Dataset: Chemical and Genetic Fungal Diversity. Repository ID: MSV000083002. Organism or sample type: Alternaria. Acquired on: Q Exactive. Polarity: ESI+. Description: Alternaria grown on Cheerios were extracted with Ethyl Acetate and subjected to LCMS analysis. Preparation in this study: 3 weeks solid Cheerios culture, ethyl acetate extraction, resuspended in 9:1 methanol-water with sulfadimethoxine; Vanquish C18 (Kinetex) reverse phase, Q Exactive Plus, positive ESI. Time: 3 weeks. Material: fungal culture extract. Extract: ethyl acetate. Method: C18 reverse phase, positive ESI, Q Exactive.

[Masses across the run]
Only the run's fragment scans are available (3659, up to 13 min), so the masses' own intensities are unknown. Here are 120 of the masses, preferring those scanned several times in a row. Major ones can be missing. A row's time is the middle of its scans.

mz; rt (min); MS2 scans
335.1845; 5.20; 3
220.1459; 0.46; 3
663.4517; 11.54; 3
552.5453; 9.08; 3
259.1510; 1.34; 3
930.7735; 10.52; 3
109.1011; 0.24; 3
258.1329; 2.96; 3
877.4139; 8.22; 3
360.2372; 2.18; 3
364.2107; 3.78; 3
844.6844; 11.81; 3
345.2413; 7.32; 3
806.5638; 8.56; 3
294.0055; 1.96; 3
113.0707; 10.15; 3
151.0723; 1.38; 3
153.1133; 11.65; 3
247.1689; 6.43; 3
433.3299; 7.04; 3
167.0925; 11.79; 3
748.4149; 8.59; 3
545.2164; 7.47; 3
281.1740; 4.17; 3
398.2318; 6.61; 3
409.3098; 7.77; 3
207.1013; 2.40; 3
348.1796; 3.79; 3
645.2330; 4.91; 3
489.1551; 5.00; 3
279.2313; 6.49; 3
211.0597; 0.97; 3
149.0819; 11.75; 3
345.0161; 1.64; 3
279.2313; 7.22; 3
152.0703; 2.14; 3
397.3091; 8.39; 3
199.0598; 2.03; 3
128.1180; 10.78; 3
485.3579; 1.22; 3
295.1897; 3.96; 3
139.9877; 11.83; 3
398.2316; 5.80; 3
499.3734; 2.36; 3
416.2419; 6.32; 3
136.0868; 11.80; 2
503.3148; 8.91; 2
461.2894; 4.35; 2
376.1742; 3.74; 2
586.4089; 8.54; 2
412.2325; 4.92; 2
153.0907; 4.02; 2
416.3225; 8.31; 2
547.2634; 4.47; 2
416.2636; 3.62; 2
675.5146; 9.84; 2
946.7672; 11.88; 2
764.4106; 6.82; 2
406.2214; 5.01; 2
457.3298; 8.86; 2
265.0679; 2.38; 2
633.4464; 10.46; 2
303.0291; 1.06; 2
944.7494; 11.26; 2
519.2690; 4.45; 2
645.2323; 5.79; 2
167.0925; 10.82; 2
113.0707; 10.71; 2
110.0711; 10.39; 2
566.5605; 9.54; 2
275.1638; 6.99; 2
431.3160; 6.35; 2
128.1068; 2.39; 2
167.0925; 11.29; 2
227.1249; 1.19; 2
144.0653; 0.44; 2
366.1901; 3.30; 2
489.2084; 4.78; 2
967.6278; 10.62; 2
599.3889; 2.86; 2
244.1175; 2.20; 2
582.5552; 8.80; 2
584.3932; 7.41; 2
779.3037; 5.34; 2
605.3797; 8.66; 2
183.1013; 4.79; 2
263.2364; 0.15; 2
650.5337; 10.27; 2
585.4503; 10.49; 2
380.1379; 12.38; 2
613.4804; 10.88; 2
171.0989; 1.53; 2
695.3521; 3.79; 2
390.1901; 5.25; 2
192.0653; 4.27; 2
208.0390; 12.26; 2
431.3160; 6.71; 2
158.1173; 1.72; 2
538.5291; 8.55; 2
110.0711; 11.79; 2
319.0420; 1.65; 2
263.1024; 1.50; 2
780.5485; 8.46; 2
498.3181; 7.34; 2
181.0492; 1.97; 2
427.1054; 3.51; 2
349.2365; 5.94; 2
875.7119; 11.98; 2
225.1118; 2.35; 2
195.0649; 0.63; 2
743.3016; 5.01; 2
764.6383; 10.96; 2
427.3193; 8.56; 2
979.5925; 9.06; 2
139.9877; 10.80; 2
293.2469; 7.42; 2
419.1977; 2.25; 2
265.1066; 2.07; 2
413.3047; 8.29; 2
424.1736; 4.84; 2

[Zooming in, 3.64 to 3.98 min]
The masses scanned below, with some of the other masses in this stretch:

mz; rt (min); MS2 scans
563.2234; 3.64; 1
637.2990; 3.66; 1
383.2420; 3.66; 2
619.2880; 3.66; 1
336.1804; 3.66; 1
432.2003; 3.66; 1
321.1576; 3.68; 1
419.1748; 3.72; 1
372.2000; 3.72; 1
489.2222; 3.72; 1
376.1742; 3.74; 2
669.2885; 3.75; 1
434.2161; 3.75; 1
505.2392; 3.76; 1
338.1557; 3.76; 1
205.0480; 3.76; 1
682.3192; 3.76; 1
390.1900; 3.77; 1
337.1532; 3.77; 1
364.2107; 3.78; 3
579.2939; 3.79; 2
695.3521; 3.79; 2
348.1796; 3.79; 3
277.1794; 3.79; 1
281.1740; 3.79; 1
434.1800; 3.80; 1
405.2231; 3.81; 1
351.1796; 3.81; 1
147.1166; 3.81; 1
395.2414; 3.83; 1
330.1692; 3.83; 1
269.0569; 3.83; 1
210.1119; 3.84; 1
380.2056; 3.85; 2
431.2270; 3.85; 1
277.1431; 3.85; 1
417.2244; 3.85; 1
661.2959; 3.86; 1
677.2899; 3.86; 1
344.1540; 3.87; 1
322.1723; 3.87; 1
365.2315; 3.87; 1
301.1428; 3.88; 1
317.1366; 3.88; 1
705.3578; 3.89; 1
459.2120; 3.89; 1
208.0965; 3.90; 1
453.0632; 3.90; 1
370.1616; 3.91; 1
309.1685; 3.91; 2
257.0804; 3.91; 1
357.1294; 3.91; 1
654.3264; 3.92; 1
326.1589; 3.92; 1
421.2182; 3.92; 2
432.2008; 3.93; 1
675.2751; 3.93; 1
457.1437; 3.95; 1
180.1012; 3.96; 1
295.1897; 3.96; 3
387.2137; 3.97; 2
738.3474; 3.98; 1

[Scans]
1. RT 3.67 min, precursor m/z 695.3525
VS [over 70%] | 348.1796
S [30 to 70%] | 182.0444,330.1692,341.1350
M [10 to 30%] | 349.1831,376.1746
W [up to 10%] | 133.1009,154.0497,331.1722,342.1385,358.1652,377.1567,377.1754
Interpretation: Ion formula probably C38H51N2O10+.
Peaks:
- m/z 154.0497 C7H8NO3+
- m/z 182.0444 C8H8NO4+
- m/z 330.1692 C19H24NO4+
- m/z 348.1796 C19H26NO5+
- m/z 358.1652 C20H24NO5+
- m/z 376.1746 C20H26NO6+

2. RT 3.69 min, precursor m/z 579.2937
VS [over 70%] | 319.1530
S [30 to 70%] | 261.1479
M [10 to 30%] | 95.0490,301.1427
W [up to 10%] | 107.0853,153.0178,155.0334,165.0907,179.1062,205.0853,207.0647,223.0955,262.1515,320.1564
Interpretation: Ranked ion formulas (unconfirmed): C34H43O8+ 0.82. If C34H43O8+: peaks explained: 319.1530 C18H23O5+, 301.1427 C18H21O4+, 261.1479 C16H21O3+, 223.0955 C12H15O4+, 207.0647 C11H11O4+, 205.0853 C12H13O3+, 179.1062 C11H15O2+, 165.0907 C10H13O2+, 155.0334 C7H7O4+, 153.0178 C7H5O4+, 107.0853 C8H11+, 95.0490 C6H7O+. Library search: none.

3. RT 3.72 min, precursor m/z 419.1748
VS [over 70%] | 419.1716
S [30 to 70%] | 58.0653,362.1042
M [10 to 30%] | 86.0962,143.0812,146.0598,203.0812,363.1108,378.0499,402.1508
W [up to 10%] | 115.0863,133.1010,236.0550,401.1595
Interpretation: Low-mass fragments fit 143.0812 C6H11N2O2+, 115.0863 C5H11N2O+, 86.0962 C5H12N+, 58.0653 C3H8N+. Ranked ion formulas (unconfirmed): C20H27N4O4S+ 0.12. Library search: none.

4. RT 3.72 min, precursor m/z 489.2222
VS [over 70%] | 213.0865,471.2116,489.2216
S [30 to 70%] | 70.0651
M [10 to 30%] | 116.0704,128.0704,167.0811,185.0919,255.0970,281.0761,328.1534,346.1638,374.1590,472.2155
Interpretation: Ion C25H33N2O8+, likely [M+H]+ of C25H32N2O8; structure open.
Peaks:
- m/z 70.0651 C4H8N+
- m/z 116.0704 C5H10NO2+
- m/z 128.0704 C6H10NO2+
- m/z 167.0811 C8H11N2O2+
- m/z 185.0919 C8H13N2O3+
- m/z 213.0865 C9H13N2O4+
- m/z 255.0970 C11H15N2O5+
- m/z 281.0761 C12H13N2O6+
- m/z 328.1534 C19H22NO4+
- m/z 346.1638 C19H24NO5+
- m/z 374.1590 C20H24NO6+
- m/z 471.2116 C25H31N2O7+ loss of H2O
- m/z 489.2216 C25H33N2O8+ (precursor)

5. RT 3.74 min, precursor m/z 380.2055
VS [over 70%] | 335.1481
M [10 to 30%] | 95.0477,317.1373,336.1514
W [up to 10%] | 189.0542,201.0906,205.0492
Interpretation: Ion C20H30NO6+, likely [M+NH4]+ of C20H26O6; structure open.
Peaks:
- m/z 189.0542 C11H9O3+
- m/z 201.0906 C13H13O2+
- m/z 205.0492 C11H9O4+
- m/z 317.1373 C18H21O5+
- m/z 335.1481 C18H23O6+ loss of C2H7N

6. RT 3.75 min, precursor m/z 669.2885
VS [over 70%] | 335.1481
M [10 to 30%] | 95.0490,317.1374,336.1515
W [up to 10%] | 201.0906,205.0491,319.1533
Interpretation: Ion formula probably C36H45O12+.
Peaks:
- m/z 95.0490 C6H7O+
- m/z 201.0906 C13H13O2+
- m/z 205.0491 C11H9O4+
- m/z 317.1374 C18H21O5+
- m/z 319.1533 C18H23O5+
- m/z 335.1481 C18H23O6+

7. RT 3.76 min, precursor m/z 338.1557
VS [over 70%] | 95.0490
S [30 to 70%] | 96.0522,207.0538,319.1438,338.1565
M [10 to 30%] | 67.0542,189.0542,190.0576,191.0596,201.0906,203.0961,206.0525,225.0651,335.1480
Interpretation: Low-mass fragments fit 95.0490 C6H7O+, 67.0542 C5H7+. No confident formula. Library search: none.

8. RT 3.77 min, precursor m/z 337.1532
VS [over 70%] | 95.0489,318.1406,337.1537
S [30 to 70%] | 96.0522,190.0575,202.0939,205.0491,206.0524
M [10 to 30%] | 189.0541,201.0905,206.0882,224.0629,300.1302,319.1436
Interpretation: Low-mass fragments fit 95.0489 C6H7O+. No confident formula. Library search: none.

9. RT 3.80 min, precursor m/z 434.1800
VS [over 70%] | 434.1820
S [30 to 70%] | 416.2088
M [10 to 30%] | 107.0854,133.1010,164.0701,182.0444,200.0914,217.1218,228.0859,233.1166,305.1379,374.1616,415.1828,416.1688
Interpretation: Ion formula C22H28NO8+; adduct and structure open.
Peaks:
- m/z 107.0854 C8H11+
- m/z 164.0701 C9H10NO2+
- m/z 182.0444 C8H8NO4+
- m/z 200.0914 C9H14NO4+
- m/z 217.1218 C14H17O2+
- m/z 228.0859 C10H14NO5+
- m/z 233.1166 C14H17O3+
- m/z 305.1379 C17H21O5+
- m/z 416.1688 C22H26NO7+ loss of H2O
- m/z 434.1820 C22H28NO8+ (precursor)

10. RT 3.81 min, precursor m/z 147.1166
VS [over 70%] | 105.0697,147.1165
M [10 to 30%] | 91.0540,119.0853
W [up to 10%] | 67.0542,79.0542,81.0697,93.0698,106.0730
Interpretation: Ion formula C11H15+; adduct and structure open.
Peaks:
- m/z 67.0542 C5H7+ loss of C6H8
- m/z 79.0542 C6H7+ loss of C5H8
- m/z 81.0697 C6H9+ loss of C5H6
- m/z 91.0540 C7H7+ loss of C4H8
- m/z 93.0698 C7H9+ loss of C4H6
- m/z 105.0697 C8H9+ loss of C3H6
- m/z 119.0853 C9H11+ loss of C2H4
- m/z 147.1165 C11H15+ (precursor)

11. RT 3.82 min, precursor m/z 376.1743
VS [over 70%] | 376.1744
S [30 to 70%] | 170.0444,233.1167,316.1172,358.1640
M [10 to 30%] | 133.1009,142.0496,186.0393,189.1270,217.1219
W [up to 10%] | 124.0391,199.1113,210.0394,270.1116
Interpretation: Ion C20H26NO6+, likely [M+H]+ of C20H25NO6; structure open.
Peaks:
- m/z 124.0391 C6H6NO2+
- m/z 142.0496 C6H8NO3+
- m/z 170.0444 C7H8NO4+
- m/z 186.0393 C7H8NO5+
- m/z 189.1270 C13H17O+
- m/z 199.1113 C14H15O+
- m/z 210.0394 C9H8NO5+
- m/z 217.1219 C14H17O2+
- m/z 233.1167 C14H17O3+
- m/z 270.1116 C16H16NO3+
- m/z 316.1172 C17H18NO5+ loss of C3H8O
- m/z 358.1640 C20H24NO5+ loss of H2O
- m/z 376.1744 C20H26NO6+ (precursor)

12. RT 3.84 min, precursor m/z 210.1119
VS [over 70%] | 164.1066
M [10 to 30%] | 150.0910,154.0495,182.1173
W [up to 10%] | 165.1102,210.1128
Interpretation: Ion formula C11H16NO3+; adduct and structure open.
Peaks:
- m/z 150.0910 C9H12NO+ loss of C2H4O2
- m/z 154.0495 C7H8NO3+ loss of C4H8
- m/z 164.1066 C10H14NO+ loss of CH2O2
- m/z 182.1173 C10H16NO2+ loss of CO
- m/z 210.1128 C11H16NO3+ (precursor)

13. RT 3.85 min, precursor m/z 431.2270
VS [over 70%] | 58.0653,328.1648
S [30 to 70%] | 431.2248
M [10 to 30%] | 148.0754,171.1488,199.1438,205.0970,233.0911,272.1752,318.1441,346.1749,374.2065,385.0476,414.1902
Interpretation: Ion C22H31N4O5+, likely [M+H]+ of C22H30N4O5; structure open.
Peaks:
- m/z 58.0653 C3H8N+
- m/z 148.0754 C9H10NO+
- m/z 171.1488 C9H19N2O+
- m/z 199.1438 C10H19N2O2+
- m/z 205.0970 C11H13N2O2+
- m/z 233.0911 C12H13N2O3+
- m/z 272.1752 C16H22N3O+
- m/z 318.1441 C16H20N3O4+
- m/z 328.1648 C18H22N3O3+
- m/z 346.1749 C18H24N3O4+ loss of C4H7NO
- m/z 374.2065 C20H28N3O4+ loss of C2H3NO
- m/z 431.2248 C22H31N4O5+ (precursor)
Ranked candidates for C22H30N4O5 [M+H]+:
- CC(C)CC1NC(=O)C(C)N(C)C(=O)CNC(=O)C(=Cc2ccc(O)cc2)N(C)C1=O (in silico): 13%
- none of these: 87%

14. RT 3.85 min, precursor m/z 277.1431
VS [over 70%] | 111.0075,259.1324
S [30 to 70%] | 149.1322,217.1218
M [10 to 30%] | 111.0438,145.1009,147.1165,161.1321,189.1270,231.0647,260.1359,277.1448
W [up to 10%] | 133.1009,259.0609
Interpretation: Ion formula C16H21O4+; adduct and structure open.
Peaks:
- m/z 111.0075 C5H3O3+
- m/z 111.0438 C6H7O2+
- m/z 145.1009 C11H13+
- m/z 147.1165 C11H15+
- m/z 149.1322 C11H17+
- m/z 161.1321 C12H17+
- m/z 189.1270 C13H17O+ loss of C3H4O3
- m/z 217.1218 C14H17O2+ loss of C2H4O2
- m/z 259.1324 C16H19O3+ loss of H2O
- m/z 277.1448 C16H21O4+ (precursor)

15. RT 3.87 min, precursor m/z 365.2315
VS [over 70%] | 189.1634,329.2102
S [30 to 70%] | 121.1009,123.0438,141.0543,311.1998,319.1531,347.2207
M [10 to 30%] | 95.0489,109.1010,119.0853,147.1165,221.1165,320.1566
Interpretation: Ion C21H33O5+, likely [M+H]+ of C21H32O5; structure open.
Peaks:
- m/z 95.0489 C6H7O+
- m/z 109.1010 C8H13+
- m/z 119.0853 C9H11+
- m/z 121.1009 C9H13+
- m/z 123.0438 C7H7O2+
- m/z 141.0543 C7H9O3+
- m/z 147.1165 C11H15+
- m/z 189.1634 C14H21+
- m/z 221.1165 C13H17O3+
- m/z 311.1998 C21H27O2+ loss of 3 H2O
- m/z 329.2102 C21H29O3+ loss of 2 H2O
- m/z 347.2207 C21H31O4+ loss of H2O

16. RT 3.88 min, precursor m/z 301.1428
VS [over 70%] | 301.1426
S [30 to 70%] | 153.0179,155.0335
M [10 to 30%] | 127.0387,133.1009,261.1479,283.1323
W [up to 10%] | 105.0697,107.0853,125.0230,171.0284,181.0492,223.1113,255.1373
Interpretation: Ion formula C18H21O4+; adduct and structure open.
Peaks:
- m/z 105.0697 C8H9+
- m/z 107.0853 C8H11+
- m/z 125.0230 C6H5O3+
- m/z 127.0387 C6H7O3+
- m/z 153.0179 C7H5O4+
- m/z 155.0335 C7H7O4+
- m/z 181.0492 C9H9O4+
- m/z 223.1113 C16H15O+ loss of C2H6O3
- m/z 255.1373 C17H19O2+ loss of CH2O2
- m/z 283.1323 C18H19O3+ loss of H2O
- m/z 301.1426 C18H21O4+ (precursor)

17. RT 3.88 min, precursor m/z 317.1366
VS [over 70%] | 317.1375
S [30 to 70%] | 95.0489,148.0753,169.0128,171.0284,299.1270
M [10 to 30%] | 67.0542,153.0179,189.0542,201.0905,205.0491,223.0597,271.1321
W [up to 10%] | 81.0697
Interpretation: Precursor loses H2O to 299.1270, CH2O2 to 271.1321. Ranked ion formulas (unconfirmed): C18H21O5+ 0.85. If C18H21O5+: fragment formulas: 299.1270 C18H19O4+, 271.1321 C17H19O3+, 223.0597 C11H11O5+, 205.0491 C11H9O4+, 201.0905 C13H13O2+, 189.0542 C11H9O3+, 171.0284 C7H7O5+, 169.0128 C7H5O5+, 153.0179 C7H5O4+, 95.0489 C6H7O+, 81.0697 C6H9+, 67.0542 C5H7+. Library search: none.

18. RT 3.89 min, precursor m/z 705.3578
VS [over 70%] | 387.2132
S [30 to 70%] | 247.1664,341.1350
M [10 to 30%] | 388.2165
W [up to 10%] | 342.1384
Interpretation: Ranked ion formulas (unconfirmed): C39H54NaO10+ 0.17. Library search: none.

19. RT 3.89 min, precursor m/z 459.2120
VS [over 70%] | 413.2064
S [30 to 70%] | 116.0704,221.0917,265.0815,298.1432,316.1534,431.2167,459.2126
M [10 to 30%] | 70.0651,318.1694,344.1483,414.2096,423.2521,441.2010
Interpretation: Ion formula C24H31N2O7+; adduct and structure open.
Peaks:
- m/z 70.0651 C4H8N+
- m/z 116.0704 C5H10NO2+
- m/z 221.0917 C11H13N2O3+
- m/z 265.0815 C12H13N2O5+
- m/z 298.1432 C18H20NO3+
- m/z 316.1534 C18H22NO4+
- m/z 318.1694 C18H24NO4+
- m/z 344.1483 C19H22NO5+
- m/z 413.2064 C23H29N2O5+ loss of CH2O2
- m/z 431.2167 C23H31N2O6+ loss of CO
- m/z 441.2010 C24H29N2O6+ loss of H2O
- m/z 459.2126 C24H31N2O7+ (precursor)

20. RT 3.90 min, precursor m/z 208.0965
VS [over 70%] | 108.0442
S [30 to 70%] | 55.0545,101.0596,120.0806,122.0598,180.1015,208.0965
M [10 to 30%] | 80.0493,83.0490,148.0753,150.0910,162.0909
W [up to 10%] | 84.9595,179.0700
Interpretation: Ion formula C11H14NO3+; adduct and structure open.
Peaks:
- m/z 55.0545 C4H7+
- m/z 80.0493 C5H6N+
- m/z 83.0490 C5H7O+
- m/z 101.0596 C5H9O2+
- m/z 108.0442 C6H6NO+
- m/z 120.0806 C8H10N+ loss of C3H4O3
- m/z 122.0598 C7H8NO+ loss of C4H6O2
- m/z 148.0753 C9H10NO+ loss of C2H4O2
- m/z 150.0910 C9H12NO+ loss of C2H2O2
- m/z 162.0909 C10H12NO+ loss of CH2O2
- m/z 179.0700 C10H11O3+ loss of CH3N
- m/z 180.1015 C10H14NO2+ loss of CO
- m/z 208.0965 C11H14NO3+ (precursor)
Ranked candidates:
- 5-[2-formyl-5-(hydroxymethyl)pyrrol-1-yl]pentanoic acid, O=Cc1ccc(CO)n1CCCCC(=O)O as [M+H-H2O]+ (in silico): 6%
- CC(C)C1C(=O)OCc2ccc(C=O)n21 as [M+H]+: 6%
- CC(CC(=O)O)Cn1c(C=O)ccc1CO as [M+H-H2O]+ (in silico): 3%
- none of these: 85%

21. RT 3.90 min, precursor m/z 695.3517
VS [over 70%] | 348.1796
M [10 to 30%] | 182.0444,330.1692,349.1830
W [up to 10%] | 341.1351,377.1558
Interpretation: Ion formula probably C38H51N2O10+.
Peaks:
- m/z 182.0444 C8H8NO4+
- m/z 330.1692 C19H24NO4+
- m/z 348.1796 C19H26NO5+
- m/z 377.1558 C15H25N2O9+

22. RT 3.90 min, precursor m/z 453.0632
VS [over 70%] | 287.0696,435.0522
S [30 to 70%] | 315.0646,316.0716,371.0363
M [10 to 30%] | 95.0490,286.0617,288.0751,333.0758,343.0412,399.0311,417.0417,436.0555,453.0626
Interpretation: Ion C23H17O8S+, likely [M+H]+ of C23H16O8S; structure open.
Peaks:
- m/z 95.0490 C6H7O+
- m/z 286.0617 C19H10O3+•
- m/z 287.0696 C19H11O3+
- m/z 315.0646 C20H11O4+
- m/z 316.0716 C20H12O4+•
- m/z 333.0758 C20H13O5+
- m/z 343.0412 C21H11O3S+
- m/z 417.0417 C23H13O6S+ loss of 2 H2O
- m/z 435.0522 C23H15O7S+ loss of H2O
- m/z 453.0626 C23H17O8S+ (precursor)

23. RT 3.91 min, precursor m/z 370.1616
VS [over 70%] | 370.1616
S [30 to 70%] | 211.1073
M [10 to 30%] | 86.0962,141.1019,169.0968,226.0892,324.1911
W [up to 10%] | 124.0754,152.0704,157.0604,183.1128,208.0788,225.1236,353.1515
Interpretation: Ion formula probably C19H25NNaO5+. A better scan would help confirm this.

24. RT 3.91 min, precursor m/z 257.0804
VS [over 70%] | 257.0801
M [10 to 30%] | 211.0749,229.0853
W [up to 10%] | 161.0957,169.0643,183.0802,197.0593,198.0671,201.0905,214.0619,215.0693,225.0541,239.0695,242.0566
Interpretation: Ion formula C15H13O4+; adduct and structure open.
Peaks:
- m/z 169.0643 C12H9O+ loss of C3H4O3
- m/z 183.0802 C13H11O+ loss of C2H2O3
- m/z 197.0593 C13H9O2+ loss of C2H4O2
- m/z 198.0671 C13H10O2+•
- m/z 201.0905 C13H13O2+ loss of C2O2
- m/z 211.0749 C14H11O2+ loss of CH2O2
- m/z 214.0619 C13H10O3+•
- m/z 215.0693 C13H11O3+ loss of C2H2O
- m/z 225.0541 C14H9O3+ loss of CH4O
- m/z 229.0853 C14H13O3+ loss of CO
- m/z 239.0695 C15H11O3+ loss of H2O
- m/z 242.0566 C14H10O4+•
- m/z 257.0801 C15H13O4+ (precursor)

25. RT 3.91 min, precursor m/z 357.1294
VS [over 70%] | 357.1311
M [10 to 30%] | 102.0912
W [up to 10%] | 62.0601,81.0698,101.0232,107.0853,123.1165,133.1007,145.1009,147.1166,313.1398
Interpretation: Ion formula probably C18H22NaO6+. A better scan would help confirm this.

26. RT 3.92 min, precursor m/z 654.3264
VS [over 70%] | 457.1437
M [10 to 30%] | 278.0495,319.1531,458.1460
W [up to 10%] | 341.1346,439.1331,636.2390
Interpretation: Ion formula probably C36H48NO10+. This ion alone may not settle the call. Much of the strong signal is not assigned to this ion.

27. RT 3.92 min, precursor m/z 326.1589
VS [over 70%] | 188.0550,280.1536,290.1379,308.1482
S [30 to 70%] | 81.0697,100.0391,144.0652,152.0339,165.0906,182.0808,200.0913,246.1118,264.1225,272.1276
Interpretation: Ion C16H24NO6+, likely [M+H]+ of C16H23NO6; structure open.
Peaks:
- m/z 81.0697 C6H9+
- m/z 100.0391 C4H6NO2+
- m/z 144.0652 C6H10NO3+
- m/z 152.0339 C7H6NO3+
- m/z 165.0906 C10H13O2+
- m/z 182.0808 C9H12NO3+
- m/z 188.0550 C7H10NO5+
- m/z 200.0913 C9H14NO4+
- m/z 246.1118 C14H16NO3+
- m/z 264.1225 C14H18NO4+ loss of C2H6O2
- m/z 272.1276 C16H18NO3+ loss of 3 H2O
- m/z 280.1536 C15H22NO4+ loss of CH2O2
- m/z 290.1379 C16H20NO4+ loss of 2 H2O
- m/z 308.1482 C16H22NO5+ loss of H2O

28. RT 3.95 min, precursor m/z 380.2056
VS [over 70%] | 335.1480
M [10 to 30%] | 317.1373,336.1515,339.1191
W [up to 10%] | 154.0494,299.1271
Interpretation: Ion C20H30NO6+, likely [M+NH4]+ of C20H26O6; structure open. A better scan would help confirm this.
Peaks:
- m/z 154.0494 C7H8NO3+
- m/z 299.1271 C18H19O4+
- m/z 317.1373 C18H21O5+
- m/z 335.1480 C18H23O6+ loss of C2H7N

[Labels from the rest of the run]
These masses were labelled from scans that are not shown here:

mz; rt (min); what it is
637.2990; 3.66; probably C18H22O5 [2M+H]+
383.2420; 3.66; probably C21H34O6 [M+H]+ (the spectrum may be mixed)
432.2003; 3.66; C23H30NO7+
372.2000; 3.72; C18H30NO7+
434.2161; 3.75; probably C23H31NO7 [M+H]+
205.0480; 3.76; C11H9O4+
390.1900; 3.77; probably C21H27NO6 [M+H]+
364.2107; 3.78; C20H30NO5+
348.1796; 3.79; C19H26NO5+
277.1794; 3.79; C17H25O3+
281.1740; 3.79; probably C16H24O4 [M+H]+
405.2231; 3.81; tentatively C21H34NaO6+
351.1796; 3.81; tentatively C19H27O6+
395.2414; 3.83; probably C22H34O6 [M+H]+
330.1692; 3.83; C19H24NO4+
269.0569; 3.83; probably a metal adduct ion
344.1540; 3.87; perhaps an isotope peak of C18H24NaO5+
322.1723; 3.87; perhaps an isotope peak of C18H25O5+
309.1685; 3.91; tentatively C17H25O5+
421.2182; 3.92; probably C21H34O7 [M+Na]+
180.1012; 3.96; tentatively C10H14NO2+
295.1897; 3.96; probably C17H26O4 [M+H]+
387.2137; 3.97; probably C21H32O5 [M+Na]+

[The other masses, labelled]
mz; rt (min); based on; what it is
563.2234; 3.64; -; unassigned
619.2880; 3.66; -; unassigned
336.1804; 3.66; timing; probably [M+NH4]+ of the molecule that gives 637.2990 (C18H22O5)
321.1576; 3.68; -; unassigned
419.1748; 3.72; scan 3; unassigned
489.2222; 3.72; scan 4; probably C25H32N2O8 [M+H]+
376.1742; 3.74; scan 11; probably C20H25NO6 [M+H]+
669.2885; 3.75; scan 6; tentatively C36H45O12+
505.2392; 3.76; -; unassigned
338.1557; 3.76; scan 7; unassigned
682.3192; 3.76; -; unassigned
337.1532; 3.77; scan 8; unassigned
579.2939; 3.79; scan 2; unassigned
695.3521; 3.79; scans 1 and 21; tentatively C38H51N2O10+
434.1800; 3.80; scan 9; C22H28NO8+
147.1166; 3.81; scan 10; C11H15+
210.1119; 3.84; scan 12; C11H16NO3+
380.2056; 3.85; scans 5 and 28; probably C20H26O6 [M+NH4]+
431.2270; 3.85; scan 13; probably C22H30N4O5 [M+H]+
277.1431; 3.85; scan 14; C16H21O4+
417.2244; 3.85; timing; probably [M+Na]+ of the molecule that gives 395.2414 (C22H34O6)
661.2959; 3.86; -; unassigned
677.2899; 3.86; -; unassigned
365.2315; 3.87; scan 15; probably C21H32O5 [M+H]+
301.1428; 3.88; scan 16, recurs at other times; C18H21O4+ (perhaps background, or a peak's tail)
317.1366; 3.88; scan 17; unassigned
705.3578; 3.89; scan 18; unassigned
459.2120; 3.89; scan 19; C24H31N2O7+
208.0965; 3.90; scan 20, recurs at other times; C11H14NO3+ (perhaps background, or a peak's tail)
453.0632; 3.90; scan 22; probably C23H16O8S [M+H]+
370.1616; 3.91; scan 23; tentatively C19H25NNaO5+
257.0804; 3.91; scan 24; C15H13O4+
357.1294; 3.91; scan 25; tentatively C18H22NaO6+
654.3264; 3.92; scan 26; tentatively C36H48NO10+ (the spectrum may be mixed)
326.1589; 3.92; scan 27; probably C16H23NO6 [M+H]+
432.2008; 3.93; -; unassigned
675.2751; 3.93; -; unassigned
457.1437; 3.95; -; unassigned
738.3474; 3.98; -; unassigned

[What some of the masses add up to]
- At 3.66 min, 2 masses probably come from one molecule, C18H22O5: 637.2990 [2M+H]+ and 336.1804 [M+NH4]+.
- At 3.83 min, 2 masses probably come from one molecule, C22H34O6: 395.2414 [M+H]+ and 417.2244 [M+Na]+.